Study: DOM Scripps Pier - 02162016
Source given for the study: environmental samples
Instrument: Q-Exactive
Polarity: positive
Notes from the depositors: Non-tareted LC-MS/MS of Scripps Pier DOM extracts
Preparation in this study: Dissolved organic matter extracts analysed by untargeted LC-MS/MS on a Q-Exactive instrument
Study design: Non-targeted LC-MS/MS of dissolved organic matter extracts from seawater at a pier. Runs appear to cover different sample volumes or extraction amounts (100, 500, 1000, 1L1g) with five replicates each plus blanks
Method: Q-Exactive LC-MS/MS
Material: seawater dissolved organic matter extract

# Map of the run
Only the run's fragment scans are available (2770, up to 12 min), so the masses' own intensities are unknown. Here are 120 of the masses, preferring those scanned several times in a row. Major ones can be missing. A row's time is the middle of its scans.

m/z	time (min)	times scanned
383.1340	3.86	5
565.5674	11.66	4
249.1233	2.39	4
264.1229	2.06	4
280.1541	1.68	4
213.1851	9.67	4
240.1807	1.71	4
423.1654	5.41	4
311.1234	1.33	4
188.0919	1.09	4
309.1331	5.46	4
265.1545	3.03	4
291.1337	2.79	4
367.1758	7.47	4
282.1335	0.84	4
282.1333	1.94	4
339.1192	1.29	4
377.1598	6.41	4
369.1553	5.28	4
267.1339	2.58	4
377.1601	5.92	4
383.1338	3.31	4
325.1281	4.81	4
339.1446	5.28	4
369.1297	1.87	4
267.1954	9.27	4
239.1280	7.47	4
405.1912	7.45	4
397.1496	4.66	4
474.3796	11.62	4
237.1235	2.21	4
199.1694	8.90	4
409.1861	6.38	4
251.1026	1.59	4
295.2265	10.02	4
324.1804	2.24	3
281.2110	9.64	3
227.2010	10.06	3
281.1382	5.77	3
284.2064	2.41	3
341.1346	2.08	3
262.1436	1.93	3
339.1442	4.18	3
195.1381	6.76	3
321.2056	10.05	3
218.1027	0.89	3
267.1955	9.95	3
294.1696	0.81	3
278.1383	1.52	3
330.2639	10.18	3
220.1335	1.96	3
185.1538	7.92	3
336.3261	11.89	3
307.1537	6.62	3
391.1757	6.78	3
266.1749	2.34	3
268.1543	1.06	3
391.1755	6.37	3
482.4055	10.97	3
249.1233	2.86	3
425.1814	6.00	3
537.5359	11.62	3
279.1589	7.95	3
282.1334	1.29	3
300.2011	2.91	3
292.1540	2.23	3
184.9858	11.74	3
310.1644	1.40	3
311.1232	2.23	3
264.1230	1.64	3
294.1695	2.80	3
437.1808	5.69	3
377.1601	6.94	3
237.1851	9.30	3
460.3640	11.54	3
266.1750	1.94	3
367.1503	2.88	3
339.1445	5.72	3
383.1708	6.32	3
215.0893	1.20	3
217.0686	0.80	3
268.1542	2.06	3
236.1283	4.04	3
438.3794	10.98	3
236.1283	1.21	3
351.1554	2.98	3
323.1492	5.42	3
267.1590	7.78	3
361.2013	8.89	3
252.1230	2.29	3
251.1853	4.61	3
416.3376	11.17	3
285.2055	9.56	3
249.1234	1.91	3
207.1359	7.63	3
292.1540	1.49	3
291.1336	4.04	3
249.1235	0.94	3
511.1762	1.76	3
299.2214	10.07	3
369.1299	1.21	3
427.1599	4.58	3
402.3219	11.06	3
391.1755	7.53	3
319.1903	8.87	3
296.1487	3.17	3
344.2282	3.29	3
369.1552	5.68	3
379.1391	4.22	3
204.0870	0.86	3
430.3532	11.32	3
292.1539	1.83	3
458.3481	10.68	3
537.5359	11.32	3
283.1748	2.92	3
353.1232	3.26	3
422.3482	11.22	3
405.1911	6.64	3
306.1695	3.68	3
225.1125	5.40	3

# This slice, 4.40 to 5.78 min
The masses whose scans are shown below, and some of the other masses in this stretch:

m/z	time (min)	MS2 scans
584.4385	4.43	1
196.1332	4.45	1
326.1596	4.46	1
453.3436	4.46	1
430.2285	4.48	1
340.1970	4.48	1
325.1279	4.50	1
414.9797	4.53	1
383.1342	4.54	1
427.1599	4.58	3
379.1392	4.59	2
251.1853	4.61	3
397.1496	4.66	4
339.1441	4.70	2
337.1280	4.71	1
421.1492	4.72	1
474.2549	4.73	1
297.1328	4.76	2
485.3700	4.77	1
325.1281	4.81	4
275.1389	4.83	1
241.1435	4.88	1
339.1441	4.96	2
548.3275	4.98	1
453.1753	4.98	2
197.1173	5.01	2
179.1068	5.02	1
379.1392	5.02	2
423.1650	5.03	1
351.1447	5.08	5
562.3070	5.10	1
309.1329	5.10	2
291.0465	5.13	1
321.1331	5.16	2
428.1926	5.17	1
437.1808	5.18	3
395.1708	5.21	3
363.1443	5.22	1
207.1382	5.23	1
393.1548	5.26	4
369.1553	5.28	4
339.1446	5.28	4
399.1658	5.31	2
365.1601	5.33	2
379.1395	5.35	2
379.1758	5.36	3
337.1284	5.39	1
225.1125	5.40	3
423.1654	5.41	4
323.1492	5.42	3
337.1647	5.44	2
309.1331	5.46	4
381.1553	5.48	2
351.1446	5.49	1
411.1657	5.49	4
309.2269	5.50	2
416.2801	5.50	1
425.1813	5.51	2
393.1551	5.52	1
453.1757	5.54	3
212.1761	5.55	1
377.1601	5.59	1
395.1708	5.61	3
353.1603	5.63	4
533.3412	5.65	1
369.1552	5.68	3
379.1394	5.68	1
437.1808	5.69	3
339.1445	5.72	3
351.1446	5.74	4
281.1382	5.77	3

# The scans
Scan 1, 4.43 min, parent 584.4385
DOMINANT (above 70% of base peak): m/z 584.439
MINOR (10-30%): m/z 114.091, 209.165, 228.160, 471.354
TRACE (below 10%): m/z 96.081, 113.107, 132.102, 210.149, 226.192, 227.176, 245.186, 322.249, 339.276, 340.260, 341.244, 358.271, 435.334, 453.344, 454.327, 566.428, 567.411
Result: Likely NCCCCCC(=O)NCCCCCC(=O)NCCCCCC(=O)NCCCCCC(=O)NCCCCCC(=O)O (C30H57N5O6, [M+H]+). Confidence 0.80. Class: Fatty Acyls.
Fragment ions:
m/z 584.439 precursor
m/z 567.411 C30H55N4O6+ loss of NH3
m/z 566.428 C30H56N5O5+ loss of H2O
m/z 471.354 C24H47N4O5+
m/z 454.327 C24H44N3O5+
m/z 453.344 C24H45N4O4+
m/z 435.334 C24H43N4O3+
m/z 358.271 C18H36N3O4+
m/z 341.244 C18H33N2O4+
m/z 340.260 C18H34N3O3+
m/z 322.249 C18H32N3O2+
m/z 245.186 C12H25N2O3+
m/z 228.160 C12H22NO3+
m/z 227.176 C12H23N2O2+
m/z 226.192 C12H24N3O+
m/z 209.165 C12H21N2O+
m/z 132.102 C6H14NO2+
m/z 114.091 C6H12NO+
m/z 113.107 C6H13N2+
m/z 96.081 C6H10N+
Possible structures for C30H57N5O6 [M+H]+ (probability):
NCCCCCC(=O)NCCCCCC(=O)NCCCCCC(=O)NCCCCCC(=O)NCCCCCC(=O)O (80%)
none of these (20%)

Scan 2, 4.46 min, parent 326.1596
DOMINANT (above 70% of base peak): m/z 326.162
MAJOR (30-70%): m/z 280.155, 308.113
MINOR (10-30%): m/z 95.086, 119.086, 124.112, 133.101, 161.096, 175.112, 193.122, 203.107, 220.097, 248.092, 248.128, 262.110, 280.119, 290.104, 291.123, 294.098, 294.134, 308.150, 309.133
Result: Neutral losses: NH3 to 309.133, H2O to 308.150, CH4O to 294.134, CH2O2 to 280.155. Fragments with one fitting formula: 133.101 C10H13+, 124.112 C8H14N+, 119.086 C9H11+, 95.086 C7H11+.

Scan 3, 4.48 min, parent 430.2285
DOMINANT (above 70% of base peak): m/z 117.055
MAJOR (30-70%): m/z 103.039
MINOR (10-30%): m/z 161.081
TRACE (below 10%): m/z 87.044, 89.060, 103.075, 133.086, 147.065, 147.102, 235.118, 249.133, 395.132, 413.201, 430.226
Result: Likely COC(=O)COCCOCCOCCOCCOCCOCCOCC(=O)O (C17H32O11, [M+NH4]+). Confidence 0.74. Class: Carboxylic acids and derivatives.
Fragment ions:
m/z 430.226 precursor
m/z 161.081 C7H13O4+
m/z 147.065 C6H11O4+
m/z 117.055 C5H9O3+
m/z 103.075 C5H11O2+
m/z 103.039 C4H7O3+
m/z 87.044 C4H7O2+
Possible structures for C17H32O11 [M+NH4]+ (probability):
COC(=O)COCCOCCOCCOCCOCCOCCOCC(=O)O (74%)
none of these (26%)

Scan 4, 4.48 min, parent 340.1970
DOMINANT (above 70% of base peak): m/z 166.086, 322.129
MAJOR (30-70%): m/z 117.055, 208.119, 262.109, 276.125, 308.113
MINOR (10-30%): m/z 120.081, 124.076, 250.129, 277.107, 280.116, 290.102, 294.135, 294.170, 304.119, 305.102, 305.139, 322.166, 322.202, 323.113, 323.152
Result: Fragments with one fitting formula: 124.076 C7H10NO+, 120.081 C8H10N+, 117.055 C5H9O3+. Often a marker: 120.081 (phenylalanine immonium); isomers are possible.

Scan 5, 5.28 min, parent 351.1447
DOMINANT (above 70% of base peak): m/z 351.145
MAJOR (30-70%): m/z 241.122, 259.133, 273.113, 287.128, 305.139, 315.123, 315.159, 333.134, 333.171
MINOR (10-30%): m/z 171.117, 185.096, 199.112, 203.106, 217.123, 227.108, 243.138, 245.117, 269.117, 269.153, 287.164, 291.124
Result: Composition C18H23O7+; not identified further. Confidence 1.00.
Fragment ions:
m/z 351.145 precursor
m/z 333.134 C18H21O6+ loss of H2O
m/z 315.123 C18H19O5+ loss of 2 H2O
m/z 305.139 C17H21O5+ loss of CH2O2
m/z 291.124 C16H19O5+ loss of C2H4O2
m/z 287.128 C17H19O4+ loss of CH2O2 + H2O
m/z 273.113 C16H17O4+ loss of C2H6O3
m/z 269.117 C17H17O3+
m/z 259.133 C16H19O3+ loss of C2H4O4
m/z 245.117 C15H17O3+
m/z 243.138 C16H19O2+
m/z 241.122 C16H17O2+
m/z 227.108 C15H15O2+
m/z 217.123 C14H17O2+
m/z 203.106 C13H15O2+
m/z 199.112 C14H15O+
m/z 185.096 C13H13O+
m/z 171.117 C13H15+

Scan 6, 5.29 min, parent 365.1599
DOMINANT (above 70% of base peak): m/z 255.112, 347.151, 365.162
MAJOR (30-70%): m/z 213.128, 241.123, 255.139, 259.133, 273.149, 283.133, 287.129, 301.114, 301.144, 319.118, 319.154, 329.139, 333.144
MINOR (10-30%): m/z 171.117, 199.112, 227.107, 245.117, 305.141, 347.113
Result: Likely formula C19H24O7 ([M+H]+, ion C19H25O7+). Confidence 0.91.
Fragment ions:
m/z 365.162 precursor
m/z 347.151 C19H23O6+ loss of H2O
m/z 329.139 C19H21O5+ loss of 2 H2O
m/z 319.154 C18H23O5+ loss of CH2O2
m/z 319.118 C17H19O6+ loss of C2H6O
m/z 301.144 C18H21O4+ loss of CH2O2 + H2O
m/z 287.129 C17H19O4+ loss of C2H6O3
m/z 283.133 C18H19O3+
m/z 273.149 C17H21O3+ loss of C2H4O4
m/z 259.133 C16H19O3+
m/z 255.139 C17H19O2+
m/z 245.117 C15H17O3+
m/z 241.123 C16H17O2+
m/z 227.107 C15H15O2+
m/z 213.128 C15H17O+
m/z 199.112 C14H15O+
m/z 171.117 C13H15+

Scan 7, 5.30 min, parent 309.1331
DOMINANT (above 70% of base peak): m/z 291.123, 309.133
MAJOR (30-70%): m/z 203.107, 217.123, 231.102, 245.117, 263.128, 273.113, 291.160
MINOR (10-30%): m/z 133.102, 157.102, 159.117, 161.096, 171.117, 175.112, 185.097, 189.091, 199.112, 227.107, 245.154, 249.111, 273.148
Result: Composition C16H21O6+; not identified further. Confidence 1.00.
Fragment ions:
m/z 309.133 precursor
m/z 291.123 C16H19O5+ loss of H2O
m/z 273.113 C16H17O4+ loss of 2 H2O
m/z 263.128 C15H19O4+ loss of CH2O2
m/z 245.117 C15H17O3+ loss of CH2O2 + H2O
m/z 231.102 C14H15O3+ loss of C2H6O3
m/z 227.107 C15H15O2+
m/z 217.123 C14H17O2+ loss of C2H4O4
m/z 203.107 C13H15O2+
m/z 199.112 C14H15O+
m/z 189.091 C12H13O2+
m/z 185.097 C13H13O+
m/z 175.112 C12H15O+
m/z 171.117 C13H15+
m/z 161.096 C11H13O+
m/z 159.117 C12H15+
m/z 157.102 C12H13+
m/z 133.102 C10H13+

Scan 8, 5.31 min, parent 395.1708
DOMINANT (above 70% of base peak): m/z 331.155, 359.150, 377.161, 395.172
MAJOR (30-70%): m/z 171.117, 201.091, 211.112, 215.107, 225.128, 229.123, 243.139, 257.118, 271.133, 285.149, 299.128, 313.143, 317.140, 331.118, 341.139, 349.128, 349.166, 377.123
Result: Likely formula C20H26O8 ([M+H]+, ion C20H27O8+). Confidence 0.95. Class: Prenol lipids.
Fragment ions:
m/z 395.172 precursor
m/z 377.161 C20H25O7+ loss of H2O
m/z 359.150 C20H23O6+ loss of 2 H2O
m/z 349.166 C19H25O6+ loss of CH2O2
m/z 349.128 C18H21O7+ loss of C2H6O
m/z 341.139 C20H21O5+ loss of 3 H2O
m/z 331.155 C19H23O5+ loss of CH2O2 + H2O
m/z 331.118 C18H19O6+
m/z 317.140 C18H21O5+ loss of C2H6O3
m/z 313.143 C19H21O4+
m/z 299.128 C18H19O4+
m/z 285.149 C18H21O3+
m/z 271.133 C17H19O3+
m/z 257.118 C16H17O3+
m/z 243.139 C16H19O2+
m/z 229.123 C15H17O2+
m/z 225.128 C16H17O+
m/z 215.107 C14H15O2+
m/z 211.112 C15H15O+
m/z 201.091 C13H13O2+
m/z 171.117 C13H15+

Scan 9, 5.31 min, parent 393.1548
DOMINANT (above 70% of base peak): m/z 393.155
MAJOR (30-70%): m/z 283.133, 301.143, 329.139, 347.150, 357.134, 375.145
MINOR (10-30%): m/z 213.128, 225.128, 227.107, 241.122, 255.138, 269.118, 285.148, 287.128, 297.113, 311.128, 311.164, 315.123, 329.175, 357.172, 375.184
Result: Composition C20H25O8+; not identified further. Confidence 1.00.
Fragment ions:
m/z 393.155 precursor
m/z 375.145 C20H23O7+ loss of H2O
m/z 357.134 C20H21O6+ loss of 2 H2O
m/z 347.150 C19H23O6+ loss of CH2O2
m/z 329.139 C19H21O5+ loss of CH2O2 + H2O
m/z 315.123 C18H19O5+ loss of C2H6O3
m/z 311.128 C19H19O4+
m/z 301.143 C18H21O4+ loss of C2H4O4
m/z 297.113 C18H17O4+
m/z 287.128 C17H19O4+
m/z 285.148 C18H21O3+
m/z 283.133 C18H19O3+
m/z 269.118 C17H17O3+
m/z 255.138 C17H19O2+
m/z 241.122 C16H17O2+
m/z 227.107 C15H15O2+
m/z 225.128 C16H17O+
m/z 213.128 C15H17O+

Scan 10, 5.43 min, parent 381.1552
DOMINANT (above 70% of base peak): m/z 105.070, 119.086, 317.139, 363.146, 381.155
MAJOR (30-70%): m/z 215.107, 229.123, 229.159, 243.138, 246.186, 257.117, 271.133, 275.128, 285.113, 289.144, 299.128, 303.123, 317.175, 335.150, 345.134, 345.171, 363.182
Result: Composition C19H25O8+; not identified further. Confidence 0.99.
Fragment ions:
m/z 381.155 precursor
m/z 363.146 C19H23O7+ loss of H2O
m/z 345.134 C19H21O6+ loss of 2 H2O
m/z 335.150 C18H23O6+ loss of CH2O2
m/z 317.139 C18H21O5+ loss of CH2O2 + H2O
m/z 303.123 C17H19O5+ loss of C2H6O3
m/z 299.128 C18H19O4+
m/z 289.144 C17H21O4+ loss of C2H4O4
m/z 285.113 C17H17O4+
m/z 275.128 C16H19O4+
m/z 271.133 C17H19O3+
m/z 257.117 C16H17O3+
m/z 243.138 C16H19O2+
m/z 229.159 C16H21O+
m/z 229.123 C15H17O2+
m/z 215.107 C14H15O2+
m/z 119.086 C9H11+
m/z 105.070 C8H9+

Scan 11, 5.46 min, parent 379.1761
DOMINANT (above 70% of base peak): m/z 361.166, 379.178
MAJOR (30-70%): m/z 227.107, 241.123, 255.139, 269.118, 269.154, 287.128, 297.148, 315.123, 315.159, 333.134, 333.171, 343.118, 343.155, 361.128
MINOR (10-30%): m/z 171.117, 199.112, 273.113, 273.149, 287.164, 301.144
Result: Likely formula C20H26O7 ([M+H]+, ion C20H27O7+). Confidence 0.91.
Fragment ions:
m/z 379.178 precursor
m/z 361.166 C20H25O6+ loss of H2O
m/z 343.155 C20H23O5+ loss of 2 H2O
m/z 333.171 C19H25O5+ loss of CH2O2
m/z 333.134 C18H21O6+ loss of C2H6O
m/z 315.159 C19H23O4+ loss of CH2O2 + H2O
m/z 315.123 C18H19O5+
m/z 301.144 C18H21O4+ loss of C2H6O3
m/z 297.148 C19H21O3+
m/z 287.164 C18H23O3+ loss of C2H4O4
m/z 287.128 C17H19O4+ loss of C3H8O3
m/z 273.149 C17H21O3+
m/z 273.113 C16H17O4+
m/z 269.154 C18H21O2+
m/z 269.118 C17H17O3+
m/z 255.139 C17H19O2+
m/z 241.123 C16H17O2+
m/z 227.107 C15H15O2+
m/z 199.112 C14H15O+
m/z 171.117 C13H15+

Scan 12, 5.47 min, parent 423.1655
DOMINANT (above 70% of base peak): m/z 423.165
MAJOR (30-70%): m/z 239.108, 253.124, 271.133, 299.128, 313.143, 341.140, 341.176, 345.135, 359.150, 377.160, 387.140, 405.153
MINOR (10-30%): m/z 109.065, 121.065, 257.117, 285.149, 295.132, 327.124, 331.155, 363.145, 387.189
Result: Likely formula C21H26O9 ([M+H]+, ion C21H27O9+). Confidence 0.94. Class: Prenol lipids.
Fragment ions:
m/z 423.165 precursor
m/z 405.153 C21H25O8+ loss of H2O
m/z 377.160 C20H25O7+ loss of CH2O2
m/z 363.145 C19H23O7+ loss of C2H4O2
m/z 359.150 C20H23O6+ loss of CH2O2 + H2O
m/z 345.135 C19H21O6+ loss of C2H6O3
m/z 341.140 C20H21O5+
m/z 331.155 C19H23O5+ loss of C2H4O4
m/z 327.124 C19H19O5+
m/z 313.143 C19H21O4+
m/z 299.128 C18H19O4+
m/z 295.132 C19H19O3+
m/z 285.149 C18H21O3+
m/z 271.133 C17H19O3+
m/z 257.117 C16H17O3+
m/z 253.124 C17H17O2+
m/z 239.108 C16H15O2+
m/z 121.065 C8H9O+
m/z 109.065 C7H9O+

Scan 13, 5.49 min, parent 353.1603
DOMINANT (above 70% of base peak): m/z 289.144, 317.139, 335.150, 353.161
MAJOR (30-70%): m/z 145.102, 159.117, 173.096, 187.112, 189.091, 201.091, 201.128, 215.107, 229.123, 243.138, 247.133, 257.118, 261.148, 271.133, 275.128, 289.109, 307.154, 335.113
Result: Likely formula C18H24O7 ([M+H]+, ion C18H25O7+). Confidence 0.91.
Fragment ions:
m/z 353.161 precursor
m/z 335.150 C18H23O6+ loss of H2O
m/z 317.139 C18H21O5+ loss of 2 H2O
m/z 307.154 C17H23O5+ loss of CH2O2
m/z 289.144 C17H21O4+ loss of CH2O2 + H2O
m/z 275.128 C16H19O4+ loss of C2H6O3
m/z 271.133 C17H19O3+
m/z 261.148 C16H21O3+ loss of C2H4O4
m/z 257.118 C16H17O3+
m/z 247.133 C15H19O3+
m/z 243.138 C16H19O2+
m/z 229.123 C15H17O2+
m/z 215.107 C14H15O2+
m/z 201.128 C14H17O+
m/z 201.091 C13H13O2+
m/z 189.091 C12H13O2+
m/z 187.112 C13H15O+
m/z 173.096 C12H13O+
m/z 159.117 C12H15+
m/z 145.102 C11H13+

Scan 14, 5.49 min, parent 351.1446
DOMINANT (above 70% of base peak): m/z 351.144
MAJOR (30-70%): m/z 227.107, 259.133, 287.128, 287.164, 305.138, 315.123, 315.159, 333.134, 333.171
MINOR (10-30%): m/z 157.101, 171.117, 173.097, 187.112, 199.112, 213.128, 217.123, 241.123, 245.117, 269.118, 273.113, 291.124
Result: Composition C18H23O7+; not identified further. Confidence 1.00.
Fragment ions:
m/z 351.144 precursor
m/z 333.134 C18H21O6+ loss of H2O
m/z 315.123 C18H19O5+ loss of 2 H2O
m/z 305.138 C17H21O5+ loss of CH2O2
m/z 291.124 C16H19O5+ loss of C2H4O2
m/z 287.128 C17H19O4+ loss of CH2O2 + H2O
m/z 273.113 C16H17O4+ loss of C2H6O3
m/z 269.118 C17H17O3+
m/z 259.133 C16H19O3+ loss of C2H4O4
m/z 245.117 C15H17O3+
m/z 241.123 C16H17O2+
m/z 227.107 C15H15O2+
m/z 217.123 C14H17O2+
m/z 213.128 C15H17O+
m/z 199.112 C14H15O+
m/z 187.112 C13H15O+
m/z 173.097 C12H13O+
m/z 171.117 C13H15+
m/z 157.101 C12H13+

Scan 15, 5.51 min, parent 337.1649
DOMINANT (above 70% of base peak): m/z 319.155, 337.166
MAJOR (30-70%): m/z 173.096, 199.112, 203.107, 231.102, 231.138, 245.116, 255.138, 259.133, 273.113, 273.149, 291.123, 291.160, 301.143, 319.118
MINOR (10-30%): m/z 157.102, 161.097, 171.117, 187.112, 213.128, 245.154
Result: Likely formula C18H24O6 ([M+H]+, ion C18H25O6+). Confidence 0.94.
Fragment ions:
m/z 337.166 precursor
m/z 319.155 C18H23O5+ loss of H2O
m/z 301.143 C18H21O4+ loss of 2 H2O
m/z 291.160 C17H23O4+ loss of CH2O2
m/z 291.123 C16H19O5+ loss of C2H6O
m/z 273.149 C17H21O3+ loss of CH2O2 + H2O
m/z 273.113 C16H17O4+
m/z 259.133 C16H19O3+ loss of C2H6O3
m/z 255.138 C17H19O2+
m/z 245.154 C16H21O2+ loss of C2H4O4
m/z 231.138 C15H19O2+
m/z 231.102 C14H15O3+
m/z 213.128 C15H17O+
m/z 203.107 C13H15O2+
m/z 199.112 C14H15O+
m/z 187.112 C13H15O+
m/z 173.096 C12H13O+
m/z 171.117 C13H15+
m/z 161.097 C11H13O+
m/z 157.102 C12H13+

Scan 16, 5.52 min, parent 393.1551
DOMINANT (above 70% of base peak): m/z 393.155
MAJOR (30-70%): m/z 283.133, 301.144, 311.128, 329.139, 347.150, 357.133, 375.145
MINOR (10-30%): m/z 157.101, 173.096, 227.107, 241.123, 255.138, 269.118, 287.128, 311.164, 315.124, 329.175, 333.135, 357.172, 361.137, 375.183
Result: Composition C20H25O8+; not identified further. Confidence 1.00.
Fragment ions:
m/z 393.155 precursor
m/z 375.145 C20H23O7+ loss of H2O
m/z 357.133 C20H21O6+ loss of 2 H2O
m/z 347.150 C19H23O6+ loss of CH2O2
m/z 333.135 C18H21O6+ loss of C2H4O2
m/z 329.139 C19H21O5+ loss of CH2O2 + H2O
m/z 315.124 C18H19O5+ loss of C2H6O3
m/z 311.128 C19H19O4+
m/z 301.144 C18H21O4+ loss of C2H4O4
m/z 287.128 C17H19O4+
m/z 283.133 C18H19O3+
m/z 269.118 C17H17O3+
m/z 255.138 C17H19O2+
m/z 241.123 C16H17O2+
m/z 227.107 C15H15O2+
m/z 173.096 C12H13O+
m/z 157.101 C12H13+

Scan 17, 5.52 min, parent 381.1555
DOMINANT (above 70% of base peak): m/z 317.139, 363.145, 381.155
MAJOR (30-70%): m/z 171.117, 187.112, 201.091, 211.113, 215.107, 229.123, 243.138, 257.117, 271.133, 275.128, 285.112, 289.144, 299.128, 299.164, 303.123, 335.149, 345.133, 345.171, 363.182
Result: Likely formula C19H24O8 ([M+H]+, ion C19H25O8+). Confidence 0.95.
Fragment ions:
m/z 381.155 precursor
m/z 363.145 C19H23O7+ loss of H2O
m/z 345.133 C19H21O6+ loss of 2 H2O
m/z 335.149 C18H23O6+ loss of CH2O2
m/z 317.139 C18H21O5+ loss of CH2O2 + H2O
m/z 303.123 C17H19O5+ loss of C2H6O3
m/z 299.128 C18H19O4+
m/z 289.144 C17H21O4+ loss of C2H4O4
m/z 285.112 C17H17O4+
m/z 275.128 C16H19O4+
m/z 271.133 C17H19O3+
m/z 257.117 C16H17O3+
m/z 243.138 C16H19O2+
m/z 229.123 C15H17O2+
m/z 215.107 C14H15O2+
m/z 211.113 C15H15O+
m/z 201.091 C13H13O2+
m/z 187.112 C13H15O+
m/z 171.117 C13H15+

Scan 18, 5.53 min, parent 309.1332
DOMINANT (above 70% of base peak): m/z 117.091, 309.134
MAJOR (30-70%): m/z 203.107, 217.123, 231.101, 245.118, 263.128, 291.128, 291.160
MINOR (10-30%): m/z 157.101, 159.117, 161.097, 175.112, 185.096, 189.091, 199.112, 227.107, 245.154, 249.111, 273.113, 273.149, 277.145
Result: Likely formula C16H20O6 ([M+H]+, ion C16H21O6+). Confidence 0.92.
Fragment ions:
m/z 309.134 precursor
m/z 273.113 C16H17O4+ loss of 2 H2O
m/z 263.128 C15H19O4+ loss of CH2O2
m/z 245.118 C15H17O3+ loss of CH2O2 + H2O
m/z 231.101 C14H15O3+ loss of C2H6O3
m/z 227.107 C15H15O2+
m/z 217.123 C14H17O2+ loss of C2H4O4
m/z 203.107 C13H15O2+
m/z 199.112 C14H15O+
m/z 189.091 C12H13O2+
m/z 185.096 C13H13O+
m/z 175.112 C12H15O+
m/z 161.097 C11H13O+
m/z 159.117 C12H15+
m/z 157.101 C12H13+
m/z 117.091 C6H13O2+

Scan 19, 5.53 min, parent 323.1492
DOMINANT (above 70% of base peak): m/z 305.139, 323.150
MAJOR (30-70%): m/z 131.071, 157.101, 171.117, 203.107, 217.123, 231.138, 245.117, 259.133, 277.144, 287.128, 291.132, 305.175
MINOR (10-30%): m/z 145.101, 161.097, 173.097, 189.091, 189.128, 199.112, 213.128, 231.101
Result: Composition C17H23O6+; not identified further. Confidence 0.99.
Fragment ions:
m/z 323.150 precursor
m/z 305.139 C17H21O5+ loss of H2O
m/z 287.128 C17H19O4+ loss of 2 H2O
m/z 277.144 C16H21O4+ loss of CH2O2
m/z 259.133 C16H19O3+ loss of CH2O2 + H2O
m/z 245.117 C15H17O3+ loss of C2H6O3
m/z 231.138 C15H19O2+ loss of C2H4O4
m/z 231.101 C14H15O3+ loss of C3H8O3
m/z 217.123 C14H17O2+
m/z 213.128 C15H17O+
m/z 203.107 C13H15O2+
m/z 199.112 C14H15O+
m/z 189.128 C13H17O+
m/z 189.091 C12H13O2+
m/z 173.097 C12H13O+
m/z 171.117 C13H15+
m/z 161.097 C11H13O+
m/z 157.101 C12H13+
m/z 145.101 C11H13+
m/z 131.071 C6H11O3+

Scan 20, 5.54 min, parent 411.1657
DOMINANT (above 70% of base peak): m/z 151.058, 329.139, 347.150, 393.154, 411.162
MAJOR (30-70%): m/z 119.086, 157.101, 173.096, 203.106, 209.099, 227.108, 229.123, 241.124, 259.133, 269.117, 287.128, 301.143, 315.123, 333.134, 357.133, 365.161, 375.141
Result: Tentative composition C20H27O9+. Confidence 0.64.
Fragment ions:
m/z 411.162 precursor
m/z 393.154 C20H25O8+ loss of H2O
m/z 365.161 C19H25O7+ loss of CH2O2
m/z 357.133 C20H21O6+ loss of 3 H2O
m/z 347.150 C19H23O6+ loss of CH2O2 + H2O
m/z 333.134 C18H21O6+ loss of C2H6O3
m/z 329.139 C19H21O5+
m/z 315.123 C18H19O5+
m/z 301.143 C18H21O4+
m/z 287.128 C17H19O4+
m/z 269.117 C17H17O3+
m/z 259.133 C16H19O3+
m/z 229.123 C15H17O2+
m/z 227.108 C15H15O2+
m/z 203.106 C13H15O2+
m/z 173.096 C12H13O+
m/z 157.101 C12H13+
m/z 119.086 C9H11+

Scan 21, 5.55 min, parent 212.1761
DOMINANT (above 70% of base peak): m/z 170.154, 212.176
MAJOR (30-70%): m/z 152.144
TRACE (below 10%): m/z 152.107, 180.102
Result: Likely formula C11H21N3O ([M+H]+, ion C11H22N3O+). Confidence 0.82.
Fragment ions:
m/z 212.176 precursor
m/z 170.154 C10H20NO+ loss of CH2N2
m/z 152.144 C10H18N+ loss of CH4N2O

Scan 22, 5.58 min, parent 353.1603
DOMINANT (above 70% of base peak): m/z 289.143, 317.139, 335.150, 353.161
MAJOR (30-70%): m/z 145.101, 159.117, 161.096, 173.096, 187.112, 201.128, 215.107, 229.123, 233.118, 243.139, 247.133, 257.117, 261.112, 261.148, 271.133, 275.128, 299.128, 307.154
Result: Likely formula C18H24O7 ([M+H]+, ion C18H25O7+). Confidence 0.86.
Fragment ions:
m/z 353.161 precursor
m/z 335.150 C18H23O6+ loss of H2O
m/z 317.139 C18H21O5+ loss of 2 H2O
m/z 307.154 C17H23O5+ loss of CH2O2
m/z 299.128 C18H19O4+ loss of 3 H2O
m/z 289.143 C17H21O4+ loss of CH2O2 + H2O
m/z 275.128 C16H19O4+ loss of C2H6O3
m/z 271.133 C17H19O3+
m/z 261.148 C16H21O3+ loss of C2H4O4
m/z 261.112 C15H17O4+ loss of C3H8O3
m/z 257.117 C16H17O3+
m/z 247.133 C15H19O3+
m/z 243.139 C16H19O2+
m/z 233.118 C14H17O3+
m/z 229.123 C15H17O2+
m/z 215.107 C14H15O2+
m/z 201.128 C14H17O+
m/z 187.112 C13H15O+
m/z 173.096 C12H13O+
m/z 161.096 C11H13O+
m/z 159.117 C12H15+
m/z 145.101 C11H13+

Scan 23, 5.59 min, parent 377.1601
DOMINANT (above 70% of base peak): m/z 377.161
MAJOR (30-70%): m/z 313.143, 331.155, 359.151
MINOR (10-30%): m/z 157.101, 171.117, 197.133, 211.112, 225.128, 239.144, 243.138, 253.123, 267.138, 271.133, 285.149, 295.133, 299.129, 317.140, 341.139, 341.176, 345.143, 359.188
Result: Composition C20H25O7+; not identified further. Confidence 1.00.
Fragment ions:
m/z 377.161 precursor
m/z 359.151 C20H23O6+ loss of H2O
m/z 341.139 C20H21O5+ loss of 2 H2O
m/z 331.155 C19H23O5+ loss of CH2O2
m/z 313.143 C19H21O4+ loss of CH2O2 + H2O
m/z 299.129 C18H19O4+ loss of C2H6O3
m/z 295.133 C19H19O3+
m/z 285.149 C18H21O3+ loss of C2H4O4
m/z 271.133 C17H19O3+
m/z 267.138 C18H19O2+
m/z 253.123 C17H17O2+
m/z 243.138 C16H19O2+
m/z 239.144 C17H19O+
m/z 225.128 C16H17O+
m/z 211.112 C15H15O+
m/z 197.133 C15H17+
m/z 171.117 C13H15+
m/z 157.101 C12H13+

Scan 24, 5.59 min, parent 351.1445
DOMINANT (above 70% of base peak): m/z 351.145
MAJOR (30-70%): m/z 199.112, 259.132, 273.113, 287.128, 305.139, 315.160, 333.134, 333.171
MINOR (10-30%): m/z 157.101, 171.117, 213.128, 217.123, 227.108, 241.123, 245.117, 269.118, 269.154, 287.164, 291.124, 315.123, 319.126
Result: Composition C18H23O7+; not identified further. Confidence 1.00.
Fragment ions:
m/z 351.145 precursor
m/z 333.134 C18H21O6+ loss of H2O
m/z 315.123 C18H19O5+ loss of 2 H2O
m/z 305.139 C17H21O5+ loss of CH2O2
m/z 291.124 C16H19O5+ loss of C2H4O2
m/z 287.128 C17H19O4+ loss of CH2O2 + H2O
m/z 273.113 C16H17O4+ loss of C2H6O3
m/z 269.118 C17H17O3+
m/z 259.132 C16H19O3+ loss of C2H4O4
m/z 245.117 C15H17O3+
m/z 241.123 C16H17O2+
m/z 227.108 C15H15O2+
m/z 217.123 C14H17O2+
m/z 213.128 C15H17O+
m/z 199.112 C14H15O+
m/z 171.117 C13H15+
m/z 157.101 C12H13+

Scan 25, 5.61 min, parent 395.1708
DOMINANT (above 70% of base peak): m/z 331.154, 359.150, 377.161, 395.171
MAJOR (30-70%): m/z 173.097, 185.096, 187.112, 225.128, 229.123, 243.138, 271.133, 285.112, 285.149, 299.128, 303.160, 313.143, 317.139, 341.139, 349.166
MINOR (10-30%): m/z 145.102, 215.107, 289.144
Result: Likely formula C20H26O8 ([M+H]+, ion C20H27O8+). Confidence 0.96. Class: Prenol lipids.
Fragment ions:
m/z 395.171 precursor
m/z 377.161 C20H25O7+ loss of H2O
m/z 359.150 C20H23O6+ loss of 2 H2O
m/z 349.166 C19H25O6+ loss of CH2O2
m/z 341.139 C20H21O5+ loss of 3 H2O
m/z 331.154 C19H23O5+ loss of CH2O2 + H2O
m/z 317.139 C18H21O5+ loss of C2H6O3
m/z 313.143 C19H21O4+
m/z 303.160 C18H23O4+ loss of C2H4O4
m/z 299.128 C18H19O4+
m/z 289.144 C17H21O4+
m/z 285.149 C18H21O3+
m/z 285.112 C17H17O4+
m/z 271.133 C17H19O3+
m/z 243.138 C16H19O2+
m/z 229.123 C15H17O2+
m/z 225.128 C16H17O+
m/z 215.107 C14H15O2+
m/z 187.112 C13H15O+
m/z 185.096 C13H13O+
m/z 173.097 C12H13O+
m/z 145.102 C11H13+

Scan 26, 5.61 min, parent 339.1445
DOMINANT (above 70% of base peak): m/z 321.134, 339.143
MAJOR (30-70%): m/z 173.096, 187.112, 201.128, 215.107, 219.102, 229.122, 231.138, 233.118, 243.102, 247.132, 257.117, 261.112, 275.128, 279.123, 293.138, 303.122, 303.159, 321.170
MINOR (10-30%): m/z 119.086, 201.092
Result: Likely formula C17H22O7 ([M+H]+, ion C17H23O7+). Confidence 0.96.
Fragment ions:
m/z 339.143 precursor
m/z 321.134 C17H21O6+ loss of H2O
m/z 303.122 C17H19O5+ loss of 2 H2O
m/z 293.138 C16H21O5+ loss of CH2O2
m/z 279.123 C15H19O5+ loss of C2H4O2
m/z 275.128 C16H19O4+ loss of CH2O2 + H2O
m/z 261.112 C15H17O4+ loss of C2H6O3
m/z 257.117 C16H17O3+
m/z 247.132 C15H19O3+ loss of C2H4O4
m/z 243.102 C15H15O3+
m/z 233.118 C14H17O3+
m/z 231.138 C15H19O2+
m/z 229.122 C15H17O2+
m/z 219.102 C13H15O3+
m/z 215.107 C14H15O2+
m/z 201.128 C14H17O+
m/z 201.092 C13H13O2+
m/z 187.112 C13H15O+
m/z 173.096 C12H13O+
m/z 119.086 C9H11+

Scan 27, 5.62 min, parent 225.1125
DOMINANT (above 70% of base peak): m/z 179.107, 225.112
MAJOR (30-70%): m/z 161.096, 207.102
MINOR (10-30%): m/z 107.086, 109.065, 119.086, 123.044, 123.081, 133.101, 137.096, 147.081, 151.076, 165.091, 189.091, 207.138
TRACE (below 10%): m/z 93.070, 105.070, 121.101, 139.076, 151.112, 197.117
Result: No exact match. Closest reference: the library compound, CC(C(=O)O)=C1CCC2(C)CCC(O)C(C)C2C1=O ([M+H]+ 267.1591), shifted by -42.0470 (-C3H6). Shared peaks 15, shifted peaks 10. Likely C12H16O4, observed as [M+H]+. The scaffold is a hypothesis.
Fragment ions:
m/z 225.112 precursor
m/z 207.102 C12H15O3+ loss of H2O
m/z 189.091 C12H13O2+ loss of 2 H2O
m/z 179.107 C11H15O2+ loss of CH2O2
m/z 165.091 C10H13O2+ loss of C2H4O2
m/z 161.096 C11H13O+ loss of CH2O2 + H2O
m/z 151.112 C10H15O+ loss of C2H2O3
m/z 147.081 C10H11O+ loss of C2H6O3
m/z 137.096 C9H13O+ loss of C3H4O3
m/z 133.101 C10H13+ loss of C2H4O4
m/z 123.081 C8H11O+
m/z 121.101 C9H13+
m/z 119.086 C9H11+
m/z 109.065 C7H9O+
m/z 107.086 C8H11+
m/z 105.070 C8H9+
m/z 93.070 C7H9+

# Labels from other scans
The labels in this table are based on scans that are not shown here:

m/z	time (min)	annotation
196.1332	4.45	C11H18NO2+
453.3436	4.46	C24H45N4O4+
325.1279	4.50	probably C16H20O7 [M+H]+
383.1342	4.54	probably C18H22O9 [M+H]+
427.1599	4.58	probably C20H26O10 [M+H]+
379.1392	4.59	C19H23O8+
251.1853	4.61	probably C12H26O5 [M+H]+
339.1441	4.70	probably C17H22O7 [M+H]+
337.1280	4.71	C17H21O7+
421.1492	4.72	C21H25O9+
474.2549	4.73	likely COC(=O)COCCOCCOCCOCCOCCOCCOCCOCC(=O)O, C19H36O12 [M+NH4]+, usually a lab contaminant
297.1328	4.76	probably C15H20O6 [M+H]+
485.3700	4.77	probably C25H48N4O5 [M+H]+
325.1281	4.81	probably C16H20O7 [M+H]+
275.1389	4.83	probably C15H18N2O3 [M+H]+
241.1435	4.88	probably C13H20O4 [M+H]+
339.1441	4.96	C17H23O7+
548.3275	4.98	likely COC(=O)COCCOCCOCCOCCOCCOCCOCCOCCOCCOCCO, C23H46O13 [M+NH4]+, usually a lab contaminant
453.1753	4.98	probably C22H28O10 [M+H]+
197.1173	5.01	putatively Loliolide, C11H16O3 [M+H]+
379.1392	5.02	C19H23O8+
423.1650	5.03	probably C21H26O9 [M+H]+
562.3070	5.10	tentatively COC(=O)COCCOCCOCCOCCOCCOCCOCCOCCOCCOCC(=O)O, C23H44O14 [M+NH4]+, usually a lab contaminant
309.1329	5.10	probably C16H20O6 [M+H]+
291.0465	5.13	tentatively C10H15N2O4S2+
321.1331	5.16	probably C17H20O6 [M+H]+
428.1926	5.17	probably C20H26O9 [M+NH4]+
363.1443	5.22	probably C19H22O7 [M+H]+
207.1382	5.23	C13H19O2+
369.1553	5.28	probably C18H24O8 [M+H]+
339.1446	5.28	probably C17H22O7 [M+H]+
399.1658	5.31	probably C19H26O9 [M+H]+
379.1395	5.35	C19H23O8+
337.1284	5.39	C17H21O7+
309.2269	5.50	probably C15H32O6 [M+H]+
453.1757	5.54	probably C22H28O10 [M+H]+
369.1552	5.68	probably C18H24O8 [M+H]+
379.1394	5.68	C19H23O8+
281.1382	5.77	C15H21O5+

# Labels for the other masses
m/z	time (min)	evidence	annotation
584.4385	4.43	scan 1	likely NCCCCCC(=O)NCCCCCC(=O)NCCCCCC(=O)NCCCCCC(=O)NCCCCCC(=O)O, C30H57N5O6 [M+H]+, usually a lab contaminant
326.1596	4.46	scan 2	not assigned
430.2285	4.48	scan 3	likely COC(=O)COCCOCCOCCOCCOCCOCCOCC(=O)O, C17H32O11 [M+NH4]+, usually a lab contaminant
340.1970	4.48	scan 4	not assigned
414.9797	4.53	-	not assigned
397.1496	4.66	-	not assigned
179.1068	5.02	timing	probably [M+H-H2O]+ of the molecule that gives 197.1173 (putatively Loliolide)
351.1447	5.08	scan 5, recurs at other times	C18H23O7+ (perhaps background, or a peak's tail)
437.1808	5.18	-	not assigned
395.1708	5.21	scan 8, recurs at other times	probably C20H26O8 [M+H]+ (perhaps background, or a peak's tail)
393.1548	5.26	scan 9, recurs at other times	C20H25O8+ (perhaps background, or a peak's tail)
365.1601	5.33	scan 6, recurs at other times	probably C19H24O7 [M+H]+ (perhaps background, or a peak's tail)
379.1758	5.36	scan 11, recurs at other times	probably C20H26O7 [M+H]+ (perhaps background, or a peak's tail)
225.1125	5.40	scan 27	probably C12H16O4 [M+H]+
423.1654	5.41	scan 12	probably C21H26O9 [M+H]+
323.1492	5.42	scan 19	C17H23O6+
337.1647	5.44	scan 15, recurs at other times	probably C18H24O6 [M+H]+ (perhaps background, or a peak's tail)
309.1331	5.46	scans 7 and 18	probably C16H20O6 [M+H]+
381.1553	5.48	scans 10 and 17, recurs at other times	probably C19H24O8 [M+H]+ (perhaps background, or a peak's tail)
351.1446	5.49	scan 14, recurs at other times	C18H23O7+ (perhaps background, or a peak's tail)
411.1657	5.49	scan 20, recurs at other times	tentatively C20H27O9+ (perhaps background, or a peak's tail)
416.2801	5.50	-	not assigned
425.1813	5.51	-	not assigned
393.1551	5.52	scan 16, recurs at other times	C20H25O8+ (perhaps background, or a peak's tail)
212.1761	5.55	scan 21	probably C11H21N3O [M+H]+
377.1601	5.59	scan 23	C20H25O7+
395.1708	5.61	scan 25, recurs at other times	probably C20H26O8 [M+H]+ (perhaps background, or a peak's tail)
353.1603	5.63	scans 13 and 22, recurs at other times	probably C18H24O7 [M+H]+ (perhaps background, or a peak's tail)
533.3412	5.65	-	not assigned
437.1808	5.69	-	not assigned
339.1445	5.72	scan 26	probably C17H22O7 [M+H]+
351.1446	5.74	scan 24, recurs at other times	C18H23O7+ (perhaps background, or a peak's tail)

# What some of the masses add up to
- At 5.01 min, 2 masses probably come from one molecule, putatively Loliolide (C11H16O3): 197.1173 [M+H]+ and 179.1068 [M+H-H2O]+.